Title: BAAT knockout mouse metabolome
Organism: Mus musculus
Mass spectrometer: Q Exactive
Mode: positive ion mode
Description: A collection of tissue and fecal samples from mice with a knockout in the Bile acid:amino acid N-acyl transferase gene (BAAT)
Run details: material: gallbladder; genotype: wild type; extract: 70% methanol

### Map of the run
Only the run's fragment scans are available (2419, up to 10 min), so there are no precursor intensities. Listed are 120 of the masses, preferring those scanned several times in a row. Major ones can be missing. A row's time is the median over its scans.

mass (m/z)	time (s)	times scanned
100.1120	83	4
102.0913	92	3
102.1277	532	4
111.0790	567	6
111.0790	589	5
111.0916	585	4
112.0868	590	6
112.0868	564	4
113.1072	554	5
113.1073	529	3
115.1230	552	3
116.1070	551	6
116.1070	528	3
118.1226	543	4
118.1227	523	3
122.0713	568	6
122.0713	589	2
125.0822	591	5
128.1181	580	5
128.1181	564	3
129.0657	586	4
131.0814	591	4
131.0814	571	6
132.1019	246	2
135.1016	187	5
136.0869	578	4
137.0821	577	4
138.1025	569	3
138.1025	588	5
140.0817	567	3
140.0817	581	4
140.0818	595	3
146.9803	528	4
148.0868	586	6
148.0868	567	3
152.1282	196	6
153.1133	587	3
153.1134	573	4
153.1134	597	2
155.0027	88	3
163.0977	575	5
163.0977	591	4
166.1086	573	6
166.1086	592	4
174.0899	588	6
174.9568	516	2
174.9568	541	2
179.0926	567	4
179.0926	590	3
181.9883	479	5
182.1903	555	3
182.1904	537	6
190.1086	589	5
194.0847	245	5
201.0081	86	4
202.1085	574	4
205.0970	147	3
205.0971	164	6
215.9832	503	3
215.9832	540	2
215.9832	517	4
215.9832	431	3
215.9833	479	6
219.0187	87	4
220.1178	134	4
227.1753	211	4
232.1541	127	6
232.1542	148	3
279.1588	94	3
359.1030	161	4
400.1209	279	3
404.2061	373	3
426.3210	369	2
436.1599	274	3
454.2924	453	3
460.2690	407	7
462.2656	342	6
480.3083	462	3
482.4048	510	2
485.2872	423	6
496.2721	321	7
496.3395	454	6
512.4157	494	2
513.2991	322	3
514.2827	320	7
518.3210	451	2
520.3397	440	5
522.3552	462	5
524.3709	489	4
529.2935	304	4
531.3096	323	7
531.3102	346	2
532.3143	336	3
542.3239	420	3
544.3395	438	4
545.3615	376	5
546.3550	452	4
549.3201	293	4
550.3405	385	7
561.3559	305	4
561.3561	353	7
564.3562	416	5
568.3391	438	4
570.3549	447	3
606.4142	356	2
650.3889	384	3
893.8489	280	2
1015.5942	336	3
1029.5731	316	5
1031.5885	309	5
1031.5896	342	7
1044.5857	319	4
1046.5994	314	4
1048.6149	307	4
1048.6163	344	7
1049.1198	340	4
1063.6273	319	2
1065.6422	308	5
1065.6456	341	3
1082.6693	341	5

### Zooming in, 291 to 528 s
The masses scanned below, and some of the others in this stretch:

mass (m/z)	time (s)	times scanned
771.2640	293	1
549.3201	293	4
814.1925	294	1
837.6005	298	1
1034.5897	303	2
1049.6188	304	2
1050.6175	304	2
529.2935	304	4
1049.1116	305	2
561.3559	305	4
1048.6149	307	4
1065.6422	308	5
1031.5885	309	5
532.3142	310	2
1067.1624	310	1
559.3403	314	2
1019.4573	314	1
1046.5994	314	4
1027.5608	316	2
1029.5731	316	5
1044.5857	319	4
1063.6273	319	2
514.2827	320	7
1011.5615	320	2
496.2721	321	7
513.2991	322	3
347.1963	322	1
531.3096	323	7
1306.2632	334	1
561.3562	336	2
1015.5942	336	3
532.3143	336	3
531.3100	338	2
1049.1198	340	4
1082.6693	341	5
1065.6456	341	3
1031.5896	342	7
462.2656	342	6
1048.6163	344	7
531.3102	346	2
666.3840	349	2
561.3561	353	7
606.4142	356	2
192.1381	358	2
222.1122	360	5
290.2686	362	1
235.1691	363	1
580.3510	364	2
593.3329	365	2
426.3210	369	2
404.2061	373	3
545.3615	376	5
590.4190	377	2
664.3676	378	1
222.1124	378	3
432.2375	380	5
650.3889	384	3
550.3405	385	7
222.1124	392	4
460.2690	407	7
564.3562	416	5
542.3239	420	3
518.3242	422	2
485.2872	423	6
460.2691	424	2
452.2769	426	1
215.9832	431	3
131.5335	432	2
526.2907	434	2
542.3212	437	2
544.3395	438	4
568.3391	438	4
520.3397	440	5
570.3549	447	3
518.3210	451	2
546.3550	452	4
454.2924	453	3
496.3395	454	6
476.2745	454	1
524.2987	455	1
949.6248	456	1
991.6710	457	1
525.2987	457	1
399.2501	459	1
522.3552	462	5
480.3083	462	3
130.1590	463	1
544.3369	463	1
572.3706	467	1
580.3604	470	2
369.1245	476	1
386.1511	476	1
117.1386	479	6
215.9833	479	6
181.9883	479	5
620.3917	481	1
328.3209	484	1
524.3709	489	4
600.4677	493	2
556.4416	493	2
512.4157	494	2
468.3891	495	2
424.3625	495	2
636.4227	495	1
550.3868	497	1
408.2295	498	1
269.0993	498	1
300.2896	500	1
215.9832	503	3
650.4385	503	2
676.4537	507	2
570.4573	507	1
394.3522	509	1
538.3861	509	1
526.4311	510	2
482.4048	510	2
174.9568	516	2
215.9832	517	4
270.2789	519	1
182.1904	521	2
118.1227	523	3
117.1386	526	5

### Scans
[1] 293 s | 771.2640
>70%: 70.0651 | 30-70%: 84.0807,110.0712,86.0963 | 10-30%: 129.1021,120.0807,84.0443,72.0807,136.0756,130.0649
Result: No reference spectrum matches. Formula: undetermined. Fragments with one fitting formula: 136.0756 C8H10NO+, 130.0649 C9H8N+, 129.1021 C6H13N2O+, 120.0807 C8H10N+, 110.0712 C5H8N3+, 86.0963 C5H12N+, 84.0807 C5H10N+, 84.0443 C4H6NO+, 72.0807 C4H10N+, 70.0651 C4H8N+. Often a marker: 120.0807 (phenylalanine immonium), 110.0712 (histidine immonium), 86.0963 (leucine or isoleucine immonium); isomers are possible.

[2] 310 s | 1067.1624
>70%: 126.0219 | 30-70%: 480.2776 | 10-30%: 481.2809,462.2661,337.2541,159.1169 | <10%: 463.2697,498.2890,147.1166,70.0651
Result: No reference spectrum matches. Formula: undetermined. Fragments with one fitting formula: 159.1169 C12H15+, 147.1166 C11H15+, 70.0651 C4H8N+.

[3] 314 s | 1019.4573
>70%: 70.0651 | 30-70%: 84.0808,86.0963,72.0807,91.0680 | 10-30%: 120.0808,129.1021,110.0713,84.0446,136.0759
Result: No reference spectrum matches. Formula: undetermined. Fragments with one fitting formula: 136.0759 C8H10NO+, 129.1021 C6H13N2O+, 120.0808 C8H10N+, 110.0713 C5H8N3+, 86.0963 C5H12N+, 84.0808 C5H10N+, 84.0446 C4H6NO+, 72.0807 C4H10N+, 70.0651 C4H8N+. Often a marker: 120.0808 (phenylalanine immonium), 110.0713 (histidine immonium), 86.0963 (leucine or isoleucine immonium); isomers are possible.

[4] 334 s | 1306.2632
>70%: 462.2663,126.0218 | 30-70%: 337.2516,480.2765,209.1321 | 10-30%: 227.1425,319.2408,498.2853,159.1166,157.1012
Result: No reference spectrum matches. Formula: undetermined. Fragments with one fitting formula: 159.1166 C12H15+, 157.1012 C12H13+.

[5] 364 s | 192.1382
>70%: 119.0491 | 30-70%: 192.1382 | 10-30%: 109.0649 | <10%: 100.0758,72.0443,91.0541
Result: Ion formula C12H18NO+; adduct and structure open. Confidence 1.00. Class: Benzene and substituted derivatives.
Assigned peaks: 192.1382: C12H18NO+ (precursor); 119.0491: C8H7O+ loss of C4H11N; 109.0649: C7H9O+ loss of C5H9N; 100.0758: C5H10NO+ loss of C7H8; 91.0541: C7H7+; 72.0443: C3H6NO+

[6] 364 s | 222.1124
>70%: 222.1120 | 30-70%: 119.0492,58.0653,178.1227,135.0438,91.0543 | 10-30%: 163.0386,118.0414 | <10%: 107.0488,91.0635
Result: Ion formula C12H16NO3+; adduct and structure open. Confidence 1.00.
Assigned peaks: 222.1120: C12H16NO3+ (precursor); 178.1227: C11H16NO+ loss of CO2; 163.0386: C9H7O3+ loss of C3H9N; 135.0438: C8H7O2+ loss of C4H9NO; 119.0492: C8H7O+; 118.0414: C8H6O+•; 107.0488: C7H7O+; 91.0543: C7H7+; 58.0653: C3H8N+

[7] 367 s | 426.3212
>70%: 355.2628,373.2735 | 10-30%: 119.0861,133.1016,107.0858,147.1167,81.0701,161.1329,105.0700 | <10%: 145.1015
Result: Tentative: cholic acid (C24H40O5, [M+NH4]+), CC(CCC(=O)O)C1CCC2C3C(O)CC4CC(O)CCC4(C)C3CC(O)C12C, or a close isomer. Belongs to Lipids and lipid-like molecules / Steroids and steroid derivatives.
Assigned peaks: 373.2735: C24H37O3+ loss of 2 H2O + NH3; 355.2628: C24H35O2+; 161.1329: C12H17+; 147.1167: C11H15+; 145.1015: C11H13+; 133.1016: C10H13+; 119.0861: C9H11+; 107.0858: C8H11+; 105.0700: C8H9+; 81.0701: C6H9+

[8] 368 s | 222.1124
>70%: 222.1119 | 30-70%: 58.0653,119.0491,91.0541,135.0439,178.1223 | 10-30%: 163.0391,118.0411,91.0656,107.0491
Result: Ion formula C12H16NO3+; adduct and structure open. Confidence 1.00.
Assigned peaks: 222.1119: C12H16NO3+ (precursor); 178.1223: C11H16NO+ loss of CO2; 163.0391: C9H7O3+ loss of C3H9N; 135.0439: C8H7O2+ loss of C4H9NO; 119.0491: C8H7O+; 118.0411: C8H6O+•; 107.0491: C7H7O+; 91.0541: C7H7+; 58.0653: C3H8N+

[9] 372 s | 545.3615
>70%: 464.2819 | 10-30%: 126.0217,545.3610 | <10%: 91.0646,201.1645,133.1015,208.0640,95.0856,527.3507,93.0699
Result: Ion formula C28H53N2O6S+; adduct and structure open. Confidence 0.93. Class: Steroids and steroid derivatives.
Assigned peaks: 545.3610: C28H53N2O6S+ (precursor); 527.3507: C28H51N2O5S+ loss of H2O; 464.2819: C26H42NO4S+; 208.0640: C7H14NO4S+; 201.1645: C15H21+; 133.1015: C10H13+; 126.0217: C2H8NO3S+; 95.0856: C7H11+; 93.0699: C7H9+

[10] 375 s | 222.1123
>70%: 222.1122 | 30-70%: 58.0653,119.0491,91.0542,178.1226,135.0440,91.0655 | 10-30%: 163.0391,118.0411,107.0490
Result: Ion formula C12H16NO3+; adduct and structure open. Confidence 1.00.
Assigned peaks: 222.1122: C12H16NO3+ (precursor); 178.1226: C11H16NO+ loss of CO2; 163.0391: C9H7O3+ loss of C3H9N; 135.0440: C8H7O2+ loss of C4H9NO; 119.0491: C8H7O+; 118.0411: C8H6O+•; 107.0490: C7H7O+; 91.0542: C7H7+; 58.0653: C3H8N+

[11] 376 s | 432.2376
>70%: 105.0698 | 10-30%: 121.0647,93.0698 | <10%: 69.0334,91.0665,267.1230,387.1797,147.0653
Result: Best ion formula, uncertain: C24H34NO6+. Confidence 0.85.
Assigned peaks: 387.1797: C22H27O6+ loss of C2H7N; 267.1230: C14H19O5+; 121.0647: C8H9O+; 105.0698: C8H9+; 93.0698: C7H9+; 69.0334: C4H5O+

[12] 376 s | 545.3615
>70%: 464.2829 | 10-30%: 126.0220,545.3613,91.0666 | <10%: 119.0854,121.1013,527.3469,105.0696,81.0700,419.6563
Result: Ion formula C28H53N2O6S+; adduct and structure open. Confidence 0.94. Class: Steroids and steroid derivatives.
Assigned peaks: 545.3613: C28H53N2O6S+ (precursor); 464.2829: C26H42NO4S+; 126.0220: C2H8NO3S+; 121.1013: C9H13+; 119.0854: C9H11+; 105.0696: C8H9+; 81.0700: C6H9+

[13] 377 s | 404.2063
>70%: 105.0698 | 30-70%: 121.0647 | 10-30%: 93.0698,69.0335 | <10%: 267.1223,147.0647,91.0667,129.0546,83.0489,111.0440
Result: C22H30NO6+; most likely C22H26O6 as [M+NH4]+. No structure assigned. Confidence 0.97.
Assigned peaks: 267.1223: C14H19O5+; 147.0647: C6H11O4+; 121.0647: C8H9O+; 105.0698: C8H9+; 93.0698: C7H9+; 69.0335: C4H5O+
Possible structures for C22H26O6 [M+NH4]+ (probability): Cc1ccc(C2OC3COC(c4ccc(C)cc4)OC3C(C(O)CO)O2)cc1 (47%); Cc1ccc(C2OCC(C(O)C(O)C3COC(c4ccc(C)cc4)O3)O2)cc1 (9%); Cc1ccccc1C1OC2COC(c3ccccc3C)OC2C(C(O)CO)O1 (4%); Cc1ccc(C2OCC(C3OC(c4ccc(C)cc4)OC3C(O)CO)O2)cc1 (3%); none of these (37%)

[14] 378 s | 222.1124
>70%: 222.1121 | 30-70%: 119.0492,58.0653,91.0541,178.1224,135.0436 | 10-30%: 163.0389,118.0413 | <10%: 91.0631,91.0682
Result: Ion formula C12H16NO3+; adduct and structure open. Confidence 1.00.
Assigned peaks: 222.1121: C12H16NO3+ (precursor); 178.1224: C11H16NO+ loss of CO2; 163.0389: C9H7O3+ loss of C3H9N; 135.0436: C8H7O2+ loss of C4H9NO; 119.0492: C8H7O+; 118.0413: C8H6O+•; 91.0541: C7H7+; 58.0653: C3H8N+

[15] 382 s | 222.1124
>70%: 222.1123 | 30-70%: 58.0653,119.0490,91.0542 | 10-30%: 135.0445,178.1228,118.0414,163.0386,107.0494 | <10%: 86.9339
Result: Ion formula C12H16NO3+; adduct and structure open. Confidence 1.00.
Assigned peaks: 222.1123: C12H16NO3+ (precursor); 178.1228: C11H16NO+ loss of CO2; 163.0386: C9H7O3+ loss of C3H9N; 135.0445: C8H7O2+ loss of C4H9NO; 119.0490: C8H7O+; 118.0414: C8H6O+•; 107.0494: C7H7O+; 91.0542: C7H7+; 58.0653: C3H8N+

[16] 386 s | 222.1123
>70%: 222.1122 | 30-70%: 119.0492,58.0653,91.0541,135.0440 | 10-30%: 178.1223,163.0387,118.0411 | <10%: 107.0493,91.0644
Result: Ion formula C12H16NO3+; adduct and structure open. Confidence 1.00.
Assigned peaks: 222.1122: C12H16NO3+ (precursor); 178.1223: C11H16NO+ loss of CO2; 163.0387: C9H7O3+ loss of C3H9N; 135.0440: C8H7O2+ loss of C4H9NO; 119.0492: C8H7O+; 118.0411: C8H6O+•; 107.0493: C7H7O+; 91.0541: C7H7+; 58.0653: C3H8N+

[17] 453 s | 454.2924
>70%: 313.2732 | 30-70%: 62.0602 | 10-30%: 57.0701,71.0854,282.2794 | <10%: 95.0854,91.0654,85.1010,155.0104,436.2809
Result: [M+H]+ of LPE 16:0, C21H44NO7P (rule-based lipid annotation).
Assigned peaks: 436.2809: C21H43NO6P+ loss of H2O; 313.2732: C19H37O3+; 282.2794: C18H36NO+; 155.0104: C3H8O5P+; 95.0854: C7H11+; 85.1010: C6H13+; 71.0854: C5H11+; 62.0602: C2H8NO+; 57.0701: C4H9+

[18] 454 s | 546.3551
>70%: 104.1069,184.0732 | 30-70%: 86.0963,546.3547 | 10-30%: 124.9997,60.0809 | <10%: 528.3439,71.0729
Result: Lipid: LPC 20:3 (C28H52NO7P, [M+H]+).
Assigned peaks: 546.3547: C28H53NO7P+ (precursor); 528.3439: C28H51NO6P+ loss of H2O; 184.0732: C5H15NO4P+; 124.9997: C2H6O4P+; 104.1069: C5H14NO+; 86.0963: C5H12N+; 60.0809: C3H10N+

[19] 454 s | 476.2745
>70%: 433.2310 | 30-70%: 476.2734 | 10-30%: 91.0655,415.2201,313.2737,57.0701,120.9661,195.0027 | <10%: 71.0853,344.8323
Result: Appears at about the same time as scan 17, and together they fit one molecule, C21H44NO7P, as [M+H]+ there and [M+Na]+ here. [M+Na]+ of C21H44NO7P. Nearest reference: LPE 16:0; the fit is partial. Class: lysophosphatidylethanolamine.
Assigned peaks: 476.2734: C21H44NNaO7P+ (precursor); 433.2310: C19H39NaO7P+ loss of C2H5N; 313.2737: C19H37O3+; 195.0027: C3H9NaO6P+; 71.0853: C5H11+; 57.0701: C4H9+

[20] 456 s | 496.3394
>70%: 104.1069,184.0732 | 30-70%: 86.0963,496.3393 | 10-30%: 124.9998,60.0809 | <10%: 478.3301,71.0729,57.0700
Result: [M+H]+ of LPC 16:0, C24H50NO7P (rule-based lipid annotation).
Assigned peaks: 496.3393: C24H51NO7P+ (precursor); 478.3301: C24H49NO6P+ loss of H2O; 184.0732: C5H15NO4P+; 124.9998: C2H6O4P+; 104.1069: C5H14NO+; 86.0963: C5H12N+; 60.0809: C3H10N+

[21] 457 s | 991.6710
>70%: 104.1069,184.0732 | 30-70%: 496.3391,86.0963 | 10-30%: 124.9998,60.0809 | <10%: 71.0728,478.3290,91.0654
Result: Elutes with scan 20, and the two masses fit one molecule, C24H50NO7P, as [M+H]+ there and [2M+H]+ here. That would make the ion C48H101N2O14P2+.
Assigned peaks: 496.3391: C24H51NO7P+; 478.3290: C24H49NO6P+; 184.0732: C5H15NO4P+; 124.9998: C2H6O4P+; 104.1069: C5H14NO+; 86.0963: C5H12N+; 60.0809: C3H10N+

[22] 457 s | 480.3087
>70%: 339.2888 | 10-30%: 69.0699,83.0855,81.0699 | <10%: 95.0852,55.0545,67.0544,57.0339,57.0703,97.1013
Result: LPE 18:1, C23H46NO7P, [M+H]+; lysophosphatidylethanolamine by its class-specific fragments.
Assigned peaks: 339.2888: C21H39O3+; 97.1013: C7H13+; 95.0852: C7H11+; 83.0855: C6H11+; 81.0699: C6H9+; 69.0699: C5H9+; 67.0544: C5H7+; 57.0703: C4H9+; 57.0339: C3H5O+; 55.0545: C4H7+

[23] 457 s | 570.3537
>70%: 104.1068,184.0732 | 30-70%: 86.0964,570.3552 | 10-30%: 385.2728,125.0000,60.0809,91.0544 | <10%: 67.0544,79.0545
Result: Lipid: LPC 22:5 (C30H52NO7P, [M+H]+).
Assigned peaks: 570.3552: C30H53NO7P+ (precursor); 385.2728: C25H37O3+; 184.0732: C5H15NO4P+; 125.0000: C2H6O4P+; 104.1068: C5H14NO+; 91.0544: C7H7+; 86.0964: C5H12N+; 79.0545: C6H7+; 67.0544: C5H7+; 60.0809: C3H10N+

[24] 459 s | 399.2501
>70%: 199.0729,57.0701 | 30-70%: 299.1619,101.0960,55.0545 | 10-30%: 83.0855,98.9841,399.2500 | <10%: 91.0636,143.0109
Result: [M+H]+ of C18H39O7P: Tri(butoxyethyl)phosphate, CCCCOCCOP(=O)(OCCOCCCC)OCCOCCCC. Confidence 0.97. Class: Organic phosphoric acids and derivatives.
Assigned peaks: 399.2500: C18H40O7P+ (precursor); 299.1619: C12H28O6P+ (piece *OP(=O)(OCCOCCCC)OCCOCCCC); 199.0729: C6H16O5P+; 143.0109: C2H8O5P+; 101.0960: C6H13O+ (piece *CCOCCCC); 98.9841: H4O4P+; 83.0855: C6H11+; 57.0701: C4H9+ (piece *CCCC); 55.0545: C4H7+
Possible structures for C18H39O7P [M+H]+ (probability): Tri(butoxyethyl)phosphate, CCCCOCCOP(=O)(OCCOCCCC)OCCOCCCC (97%); none of these (3%)

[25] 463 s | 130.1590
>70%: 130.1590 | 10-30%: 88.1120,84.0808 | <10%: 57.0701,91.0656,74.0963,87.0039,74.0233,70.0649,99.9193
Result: Ion formula C8H20N+; adduct and structure open. Confidence 0.99. Class: Organonitrogen compounds. Possibly formed in the source.
Assigned peaks: 130.1590: C8H20N+ (precursor); 88.1120: C5H14N+ loss of C3H6; 74.0963: C4H12N+ loss of C4H8; 57.0701: C4H9+ loss of C4H11N

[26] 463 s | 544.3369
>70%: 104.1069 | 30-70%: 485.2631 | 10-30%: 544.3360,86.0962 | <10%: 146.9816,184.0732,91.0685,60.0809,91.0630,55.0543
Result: C26H52NNaO7P+; most likely C26H52NO7P as [M+Na]+. No structure assigned. Confidence 0.98. Class: Glycerophospholipids.
Assigned peaks: 544.3360: C26H52NNaO7P+ (precursor); 485.2631: C23H43NaO7P+ loss of C3H9N; 146.9816: C2H5NaO4P+; 104.1069: C5H14NO+; 86.0962: C5H12N+; 60.0809: C3H10N+

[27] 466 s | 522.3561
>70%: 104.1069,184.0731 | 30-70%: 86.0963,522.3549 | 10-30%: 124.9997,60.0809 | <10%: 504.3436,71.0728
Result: Comes out with scan 26, and the two masses fit one molecule, C26H52NO7P, as [M+Na]+ there and [M+H]+ here. LPC 18:1, C26H52NO7P, [M+H]+; lysophosphatidylcholine by its class-specific fragments.
Assigned peaks: 522.3549: C26H53NO7P+ (precursor); 504.3436: C26H51NO6P+ loss of H2O; 184.0731: C5H15NO4P+; 124.9997: C2H6O4P+; 104.1069: C5H14NO+; 86.0963: C5H12N+; 60.0809: C3H10N+

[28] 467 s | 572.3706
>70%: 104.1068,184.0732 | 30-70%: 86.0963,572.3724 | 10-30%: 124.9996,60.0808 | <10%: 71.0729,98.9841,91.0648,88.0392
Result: Lipid: LPC 22:4 (C30H54NO7P, [M+H]+). The chain is known only by its carbons and double bonds.
Assigned peaks: 572.3724: C30H55NO7P+ (precursor); 184.0732: C5H15NO4P+; 124.9996: C2H6O4P+; 104.1068: C5H14NO+; 98.9841: H4O4P+; 88.0392: C3H6NO2+; 86.0963: C5H12N+; 60.0808: C3H10N+

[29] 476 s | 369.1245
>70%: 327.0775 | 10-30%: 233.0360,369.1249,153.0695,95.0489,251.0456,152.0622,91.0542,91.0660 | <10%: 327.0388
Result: Ion formula C21H22O4P+; adduct and structure open. Confidence 1.00. Class: Organic phosphoric acids and derivatives.
Assigned peaks: 369.1249: C21H22O4P+ (precursor); 327.0775: C18H16O4P+ loss of C3H6; 251.0456: C12H12O4P+; 233.0360: C12H10O3P+; 153.0695: C12H9+; 152.0622: C12H8+•; 95.0489: C6H7O+; 91.0542: C7H7+

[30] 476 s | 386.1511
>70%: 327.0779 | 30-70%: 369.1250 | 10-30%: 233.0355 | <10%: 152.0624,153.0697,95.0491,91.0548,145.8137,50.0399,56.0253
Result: C21H25NO4P+; most likely C21H21O4P as [M+NH4]+. No structure assigned. Confidence 0.97. Class: Organic phosphoric acids and derivatives.
Assigned peaks: 369.1250: C21H22O4P+ loss of NH3; 327.0779: C18H16O4P+ loss of C3H9N; 233.0355: C12H10O3P+; 153.0697: C12H9+; 95.0491: C6H7O+; 91.0548: C7H7+
Possible structures for C21H21O4P [M+NH4]+ (probability): 2-Isopropylphenyl diphenyl phosphate, CC(C)c1ccccc1OP(=O)(Oc1ccccc1)Oc1ccccc1 (18%); diphenyl (4-propan-2-ylphenyl) phosphate, CC(C)c1ccc(OP(=O)(Oc2ccccc2)Oc2ccccc2)cc1 (5%); none of these (77%)

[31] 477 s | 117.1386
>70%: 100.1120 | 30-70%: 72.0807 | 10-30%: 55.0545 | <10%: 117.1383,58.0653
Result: C6H17N2+; most likely C6H16N2 as [M+H]+. No structure assigned. Confidence 0.99. Class: Organonitrogen compounds.
Assigned peaks: 117.1383: C6H17N2+ (precursor); 100.1120: C6H14N+ loss of NH3; 72.0807: C4H10N+ loss of C2H7N; 55.0545: C4H7+

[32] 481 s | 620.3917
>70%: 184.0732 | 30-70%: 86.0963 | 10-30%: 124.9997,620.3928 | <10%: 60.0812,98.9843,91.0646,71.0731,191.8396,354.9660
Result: Ion formula C31H59NO9P+; adduct and structure open. Confidence 0.99. Class: Glycerophospholipids.
Assigned peaks: 620.3928: C31H59NO9P+ (precursor); 184.0732: C5H15NO4P+; 124.9997: C2H6O4P+; 98.9843: H4O4P+; 86.0963: C5H12N+; 60.0812: C3H10N+

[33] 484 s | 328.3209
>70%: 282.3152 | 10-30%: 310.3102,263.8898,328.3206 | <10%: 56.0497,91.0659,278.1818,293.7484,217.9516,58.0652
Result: C20H42NO2+; most likely C20H41NO2 as [M+H]+. No structure assigned. Confidence 0.95.
Assigned peaks: 328.3206: C20H42NO2+ (precursor); 310.3102: C20H40NO+ loss of H2O; 282.3152: C19H40N+ loss of CH2O2; 58.0652: C3H8N+; 56.0497: C3H6N+

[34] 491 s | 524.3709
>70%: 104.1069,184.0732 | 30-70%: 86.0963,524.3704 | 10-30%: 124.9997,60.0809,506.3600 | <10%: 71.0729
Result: Fragments are those of a lysophosphatidylcholine. Mass fits LPC 18:0, C26H54NO7P, as [M+H]+.
Assigned peaks: 524.3704: C26H55NO7P+ (precursor); 506.3600: C26H53NO6P+ loss of H2O; 184.0732: C5H15NO4P+; 124.9997: C2H6O4P+; 104.1069: C5H14NO+; 86.0963: C5H12N+; 60.0809: C3H10N+

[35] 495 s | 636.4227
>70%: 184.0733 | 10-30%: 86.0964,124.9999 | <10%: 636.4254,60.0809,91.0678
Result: Ion formula C32H63NO9P+; adduct and structure open. Confidence 0.99. Class: Glycerophospholipids.
Assigned peaks: 636.4254: C32H63NO9P+ (precursor); 184.0733: C5H15NO4P+; 124.9999: C2H6O4P+; 86.0964: C5H12N+; 60.0809: C3H10N+

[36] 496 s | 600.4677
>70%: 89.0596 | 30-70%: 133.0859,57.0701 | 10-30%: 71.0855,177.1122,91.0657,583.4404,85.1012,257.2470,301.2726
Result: [M+NH4]+ of Polidocanol (C30H62O10); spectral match. CCCCCCCCCCCCOCCOCCOCCOCCOCCOCCOCCOCCOCCO The spectrum does not place double bonds or branches. Belongs to Organic oxygen compounds > Organooxygen compounds.
Assigned peaks: 583.4404: C30H63O10+ loss of NH3; 301.2726: C18H37O3+; 257.2470: C16H33O2+; 177.1122: C8H17O4+; 133.0859: C6H13O3+; 89.0596: C4H9O2+; 85.1012: C6H13+; 71.0855: C5H11+; 57.0701: C4H9+

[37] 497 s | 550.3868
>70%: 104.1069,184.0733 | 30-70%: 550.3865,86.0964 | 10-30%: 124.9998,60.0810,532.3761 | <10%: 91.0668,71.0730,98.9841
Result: Lipid: LPC 20:1 (C28H56NO7P, [M+H]+).
Assigned peaks: 550.3865: C28H57NO7P+ (precursor); 532.3761: C28H55NO6P+ loss of H2O; 184.0733: C5H15NO4P+; 124.9998: C2H6O4P+; 104.1069: C5H14NO+; 86.0964: C5H12N+; 60.0810: C3H10N+

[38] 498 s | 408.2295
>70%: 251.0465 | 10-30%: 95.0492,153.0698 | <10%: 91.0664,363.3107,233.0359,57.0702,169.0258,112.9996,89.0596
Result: Formula C22H31O4P, ion [M+NH4]+. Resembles Isodecyl diphenyl phosphate (c1cccc(OP(=O)(OCCCCCCCC(C)C)Oc2ccccc2)c1) but not peak for peak; possibly an isomer.
Assigned peaks: 251.0465: C12H12O4P+; 153.0698: C12H9+; 95.0492: C6H7O+

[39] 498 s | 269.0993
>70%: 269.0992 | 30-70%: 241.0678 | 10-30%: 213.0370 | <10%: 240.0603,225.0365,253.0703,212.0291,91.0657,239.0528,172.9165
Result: [M+H]+ of C17H16OS: 2,4-Diethyl-thioxanthen-9-one, CCc1cc(CC)c2sc3ccccc3c(=O)c2c1. Confidence 0.94. Class: Benzothiophenes.
Assigned peaks: 269.0992: C17H17OS+ (precursor); 241.0678: C15H13OS+ loss of C2H4; 240.0603: C15H12OS+•; 239.0528: C15H11OS+ loss of C2H6; 225.0365: C14H9OS+ loss of C3H8; 213.0370: C13H9OS+ loss of C4H8
Possible structures for C17H16OS [M+H]+ (probability): 2,4-Diethyl-thioxanthen-9-one, CCc1cc(CC)c2sc3ccccc3c(=O)c2c1 (94%); none of these (6%)

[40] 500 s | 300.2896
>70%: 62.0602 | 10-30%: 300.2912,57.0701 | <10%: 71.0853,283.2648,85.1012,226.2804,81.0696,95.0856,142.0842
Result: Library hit: Palmitoylethanolamide; C18H37NO2; [M+H]+; CCCCCCCCCCCCCCCC(=O)NCCO. Chain, branch and double-bond positions are not determined. Belongs to Organic acids and derivatives > Carboximidic acids and derivatives.
Assigned peaks: 300.2912: C18H38NO2+ (precursor); 95.0856: C7H11+; 85.1012: C6H13+; 81.0696: C6H9+; 71.0853: C5H11+; 62.0602: C2H8NO+; 57.0701: C4H9+

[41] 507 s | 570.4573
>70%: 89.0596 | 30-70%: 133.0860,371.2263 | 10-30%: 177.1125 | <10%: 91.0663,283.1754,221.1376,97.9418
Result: C29H64NO9+; most likely C29H60O9 as [M+NH4]+. No structure assigned. Confidence 0.95. Class: Organooxygen compounds.
Assigned peaks: 371.2263: C16H35O9+; 283.1754: C12H27O7+; 221.1376: C10H21O5+; 177.1125: C8H17O4+; 133.0860: C6H13O3+; 89.0596: C4H9O2+
Possible structures for C29H60O9 [M+NH4]+ (probability): CCCCCCCCCCCC(C)OCCOCCOCCOCCOCCOCCOCCOCCO (26%); CCCCCCCCCCCCCOCCOCCOCCOCCOCCOCCOCCOCCO (14%); CCCCCCCCCCC(CC)OCCOCCOCCOCCOCCOCCOCCOCCO (in silico) (4%); CCCCCCC(CCCCCC)OCCOCCOCCOCCOCCOCCOCCOCCO (in silico) (3%); none of these (53%)

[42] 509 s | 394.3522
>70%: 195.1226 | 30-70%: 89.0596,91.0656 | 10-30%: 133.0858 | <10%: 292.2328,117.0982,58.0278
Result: C21H48NO5+; most likely C21H44O5 as [M+NH4]+. No structure assigned. Confidence 0.94. Class: Organooxygen compounds.
Assigned peaks: 195.1226: C8H19O5+
Possible structures for C21H44O5 [M+NH4]+ (probability): 2-[2-[2-(2-tridecoxyethoxy)ethoxy]ethoxy]ethanol, CCCCCCCCCCCCCOCCOCCOCCOCCO (13%); 2-[2-[2-(2-tridecan-7-yloxyethoxy)ethoxy]ethoxy]ethanol, CCCCCCC(CCCCCC)OCCOCCOCCOCCO (6%); CCCCCCCCCCCC(C)OCCOCCOCCOCCO (in silico) (4%); none of these (77%)

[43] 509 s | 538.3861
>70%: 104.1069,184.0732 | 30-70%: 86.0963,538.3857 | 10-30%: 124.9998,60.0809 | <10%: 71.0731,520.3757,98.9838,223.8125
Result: lysophosphatidylcholine; LPC 19:0; C27H56NO7P; [M+H]+.
Assigned peaks: 538.3857: C27H57NO7P+ (precursor); 520.3757: C27H55NO6P+ loss of H2O; 184.0732: C5H15NO4P+; 124.9998: C2H6O4P+; 104.1069: C5H14NO+; 98.9838: H4O4P+; 86.0963: C5H12N+; 60.0809: C3H10N+

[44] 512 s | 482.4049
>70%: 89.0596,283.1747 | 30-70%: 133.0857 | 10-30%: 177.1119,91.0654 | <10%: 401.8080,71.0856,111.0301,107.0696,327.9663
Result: C25H56NO7+; most likely C25H52O7 as [M+NH4]+. No structure assigned. Confidence 0.91. Class: Organooxygen compounds.
Assigned peaks: 283.1747: C12H27O7+; 107.0696: C4H11O3+; 71.0856: C5H11+
Possible structures for C25H52O7 [M+NH4]+ (probability): CCCCCCCCCCCCCOCCOCCOCCOCCOCCOCCO (28%); CCCCCCCCCCCC(C)OCCOCCOCCOCCOCCOCCO (in silico) (6%); none of these (66%)

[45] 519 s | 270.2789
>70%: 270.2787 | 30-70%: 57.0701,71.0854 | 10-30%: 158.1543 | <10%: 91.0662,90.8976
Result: C17H36NO+; most likely C17H35NO as [M+H]+. No structure assigned. Confidence 0.97.
Assigned peaks: 270.2787: C17H36NO+ (precursor); 158.1543: C9H20NO+; 71.0854: C5H11+; 57.0701: C4H9+
Possible structures for C17H35NO [M+H]+ (probability): N,N-bis(2-ethylhexyl)formamide, CCCCC(CC)CN(C=O)CC(CC)CCCC (28%); N,N-dioctylformamide, CCCCCCCCN(C=O)CCCCCCCC (6%); N-octylnonanamide, CCCCCCCCNC(=O)CCCCCCCC (4%); none of these (62%)

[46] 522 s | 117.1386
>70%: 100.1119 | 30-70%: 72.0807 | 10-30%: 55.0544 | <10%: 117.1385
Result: C6H17N2+; most likely C6H16N2 as [M+H]+. No structure assigned. Confidence 0.99. Class: Organonitrogen compounds.
Assigned peaks: 117.1385: C6H17N2+ (precursor); 100.1119: C6H14N+ loss of NH3; 72.0807: C4H10N+ loss of C2H7N; 55.0544: C4H7+

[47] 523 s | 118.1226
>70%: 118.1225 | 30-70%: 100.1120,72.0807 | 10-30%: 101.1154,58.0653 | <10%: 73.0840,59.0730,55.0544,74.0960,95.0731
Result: C6H16NO+; most likely C6H15NO as [M+H]+. No structure assigned. Confidence 0.99.
Assigned peaks: 118.1225: C6H16NO+ (precursor); 100.1120: C6H14N+ loss of H2O; 74.0960: C4H12N+ loss of C2H4O; 72.0807: C4H10N+ loss of C2H6O; 58.0653: C3H8N+ loss of C3H8O; 55.0544: C4H7+
Possible structures for C6H15NO [M+H]+ (probability): N,N-Diethylethanolamine, CCN(CC)CCO (38%); 3-(ethylamino)butan-2-ol, CCNC(C)C(C)O (7%); none of these (55%)

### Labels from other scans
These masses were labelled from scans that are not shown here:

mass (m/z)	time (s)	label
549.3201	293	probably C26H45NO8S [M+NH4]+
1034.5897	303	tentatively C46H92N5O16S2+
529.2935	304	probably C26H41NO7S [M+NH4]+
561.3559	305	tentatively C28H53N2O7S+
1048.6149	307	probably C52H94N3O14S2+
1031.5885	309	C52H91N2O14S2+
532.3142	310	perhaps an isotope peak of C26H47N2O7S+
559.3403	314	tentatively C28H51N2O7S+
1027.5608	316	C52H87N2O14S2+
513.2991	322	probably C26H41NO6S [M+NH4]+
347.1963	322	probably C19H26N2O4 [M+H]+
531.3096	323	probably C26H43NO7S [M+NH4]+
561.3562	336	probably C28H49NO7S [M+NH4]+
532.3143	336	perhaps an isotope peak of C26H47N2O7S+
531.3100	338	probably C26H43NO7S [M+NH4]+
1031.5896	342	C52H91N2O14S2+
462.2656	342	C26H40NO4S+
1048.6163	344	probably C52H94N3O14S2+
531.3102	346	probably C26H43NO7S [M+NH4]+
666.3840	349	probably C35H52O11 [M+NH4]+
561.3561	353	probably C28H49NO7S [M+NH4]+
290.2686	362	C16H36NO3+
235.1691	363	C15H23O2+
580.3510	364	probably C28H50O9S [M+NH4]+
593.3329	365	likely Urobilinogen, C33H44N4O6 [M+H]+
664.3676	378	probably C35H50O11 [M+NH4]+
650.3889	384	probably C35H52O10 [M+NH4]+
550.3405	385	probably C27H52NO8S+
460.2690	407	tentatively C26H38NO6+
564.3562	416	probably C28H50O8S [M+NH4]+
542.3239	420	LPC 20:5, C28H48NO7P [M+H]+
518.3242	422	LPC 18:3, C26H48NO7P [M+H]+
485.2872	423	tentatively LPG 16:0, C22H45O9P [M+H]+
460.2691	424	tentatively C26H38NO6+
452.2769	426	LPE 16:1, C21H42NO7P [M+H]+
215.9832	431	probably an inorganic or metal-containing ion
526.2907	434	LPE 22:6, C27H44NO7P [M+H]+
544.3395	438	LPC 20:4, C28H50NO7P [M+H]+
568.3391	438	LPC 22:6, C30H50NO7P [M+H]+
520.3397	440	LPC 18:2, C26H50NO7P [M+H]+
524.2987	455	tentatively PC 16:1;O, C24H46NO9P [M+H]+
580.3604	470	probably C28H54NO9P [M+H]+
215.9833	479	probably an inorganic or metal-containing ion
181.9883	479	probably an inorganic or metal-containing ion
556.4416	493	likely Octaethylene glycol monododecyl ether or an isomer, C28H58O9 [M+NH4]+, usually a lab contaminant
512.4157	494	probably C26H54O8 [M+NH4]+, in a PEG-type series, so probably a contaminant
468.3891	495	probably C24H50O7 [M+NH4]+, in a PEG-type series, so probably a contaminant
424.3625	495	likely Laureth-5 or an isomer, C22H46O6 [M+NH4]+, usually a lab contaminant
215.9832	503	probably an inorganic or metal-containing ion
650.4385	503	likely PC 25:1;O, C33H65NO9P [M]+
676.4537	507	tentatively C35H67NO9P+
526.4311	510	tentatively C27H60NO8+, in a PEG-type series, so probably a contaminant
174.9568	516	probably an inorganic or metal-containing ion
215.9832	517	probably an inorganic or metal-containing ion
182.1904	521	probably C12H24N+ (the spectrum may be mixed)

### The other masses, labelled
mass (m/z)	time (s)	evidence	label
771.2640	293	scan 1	no label
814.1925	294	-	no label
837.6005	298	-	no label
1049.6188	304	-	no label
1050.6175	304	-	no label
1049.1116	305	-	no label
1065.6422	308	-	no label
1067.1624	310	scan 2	no label
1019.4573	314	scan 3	no label
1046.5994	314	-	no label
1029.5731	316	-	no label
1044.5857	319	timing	probably [2M+NH4]+ of the molecule that gives 531.3096 (C26H43NO7S)
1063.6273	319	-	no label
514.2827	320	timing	probably [M+H]+ of the molecule that gives 531.3096 (C26H43NO7S)
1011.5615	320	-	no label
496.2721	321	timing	probably [M+H-H2O]+ of the molecule that gives 531.3096 (C26H43NO7S)
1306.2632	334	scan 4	no label
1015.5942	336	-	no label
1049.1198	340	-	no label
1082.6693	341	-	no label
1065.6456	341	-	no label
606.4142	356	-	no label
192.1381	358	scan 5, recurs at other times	C12H18NO+ (perhaps background, or a peak's tail)
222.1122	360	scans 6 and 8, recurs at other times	C12H16NO3+ (perhaps background, or a peak's tail)
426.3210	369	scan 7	tentatively cholic acid or an isomer, C24H40O5 [M+NH4]+
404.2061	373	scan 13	probably C22H26O6 [M+NH4]+
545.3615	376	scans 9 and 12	C28H53N2O6S+
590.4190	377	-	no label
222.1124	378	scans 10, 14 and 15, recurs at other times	C12H16NO3+ (perhaps background, or a peak's tail)
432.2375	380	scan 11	tentatively C24H34NO6+
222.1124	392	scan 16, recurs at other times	C12H16NO3+ (perhaps background, or a peak's tail)
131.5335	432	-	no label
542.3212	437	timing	probably [M+Na]+ of the molecule that gives 520.3397 (LPC 18:2)
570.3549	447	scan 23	LPC 22:5, C30H52NO7P [M+H]+
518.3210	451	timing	probably [M+Na]+ of the molecule that gives 496.3395 (LPC 16:0)
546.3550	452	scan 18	LPC 20:3, C28H52NO7P [M+H]+
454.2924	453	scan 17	LPE 16:0, C21H44NO7P [M+H]+
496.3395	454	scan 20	LPC 16:0, C24H50NO7P [M+H]+
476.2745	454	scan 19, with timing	probably [M+Na]+ of the molecule that gives 454.2924 (LPE 16:0)
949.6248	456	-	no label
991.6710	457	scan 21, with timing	probably [2M+H]+ of the molecule that gives 496.3395 (LPC 16:0)
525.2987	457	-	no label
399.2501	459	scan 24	Tri(butoxyethyl)phosphate, C18H39O7P [M+H]+, usually a lab contaminant
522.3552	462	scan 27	LPC 18:1, C26H52NO7P [M+H]+
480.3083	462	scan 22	LPE 18:1, C23H46NO7P [M+H]+
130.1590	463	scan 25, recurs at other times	C8H20N+ (perhaps background, or a peak's tail)
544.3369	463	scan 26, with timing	probably [M+Na]+ of the molecule that gives 522.3552 (LPC 18:1)
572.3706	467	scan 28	LPC 22:4, C30H54NO7P [M+H]+
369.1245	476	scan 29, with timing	probably [M+H]+ of the molecule that gives 386.1511 (C21H21O4P)
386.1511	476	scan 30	probably C21H21O4P [M+NH4]+
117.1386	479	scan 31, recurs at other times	probably C6H16N2 [M+H]+ (perhaps background, or a peak's tail)
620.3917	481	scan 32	C31H59NO9P+
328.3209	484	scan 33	probably C20H41NO2 [M+H]+
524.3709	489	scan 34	LPC 18:0, C26H54NO7P [M+H]+
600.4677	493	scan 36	putatively Polidocanol or an isomer, C30H62O10 [M+NH4]+, usually a lab contaminant
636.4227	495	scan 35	C32H63NO9P+
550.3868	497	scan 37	LPC 20:1, C28H56NO7P [M+H]+
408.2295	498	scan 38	tentatively Isodecyl diphenyl phosphate or an isomer, C22H31O4P [M+NH4]+, usually a lab contaminant
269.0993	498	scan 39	2,4-Diethyl-thioxanthen-9-one, C17H16OS [M+H]+, usually a lab contaminant
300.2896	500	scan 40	putatively Palmitoylethanolamide or an isomer, C18H37NO2 [M+H]+
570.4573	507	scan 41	probably C29H60O9 [M+NH4]+, in a PEG-type series, so probably a contaminant
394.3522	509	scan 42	probably C21H44O5 [M+NH4]+, in a PEG-type series, so probably a contaminant
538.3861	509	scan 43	LPC 19:0, C27H56NO7P [M+H]+
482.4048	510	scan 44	probably C25H52O7 [M+NH4]+, in a PEG-type series, so probably a contaminant
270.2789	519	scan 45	probably C17H35NO [M+H]+
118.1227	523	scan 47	probably C6H15NO [M+H]+
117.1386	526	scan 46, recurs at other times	probably C6H16N2 [M+H]+ (perhaps background, or a peak's tail)

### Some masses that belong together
- At 323 s, 4 masses probably come from one molecule, C26H43NO7S: 531.3096 [M+NH4]+, 514.2827 [M+H]+, 496.2721 [M+H-H2O]+ and 1044.5857 [2M+NH4]+.
- At 440 s, 2 masses probably come from one molecule, LPC 18:2 (C26H50NO7P): 520.3397 [M+H]+ and 542.3212 [M+Na]+.
- At 453 s, 2 masses probably come from one molecule, LPE 16:0 (C21H44NO7P): 454.2924 [M+H]+ and 476.2745 [M+Na]+.
- At 454 s, 3 masses probably come from one molecule, LPC 16:0 (C24H50NO7P): 496.3395 [M+H]+, 518.3210 [M+Na]+ and 991.6710 [2M+H]+.
- At 462 s, 2 masses probably come from one molecule, LPC 18:1 (C26H52NO7P): 522.3552 [M+H]+ and 544.3369 [M+Na]+.
- At 476 s, 2 masses probably come from one molecule, C21H21O4P: 386.1511 [M+NH4]+ and 369.1245 [M+H]+.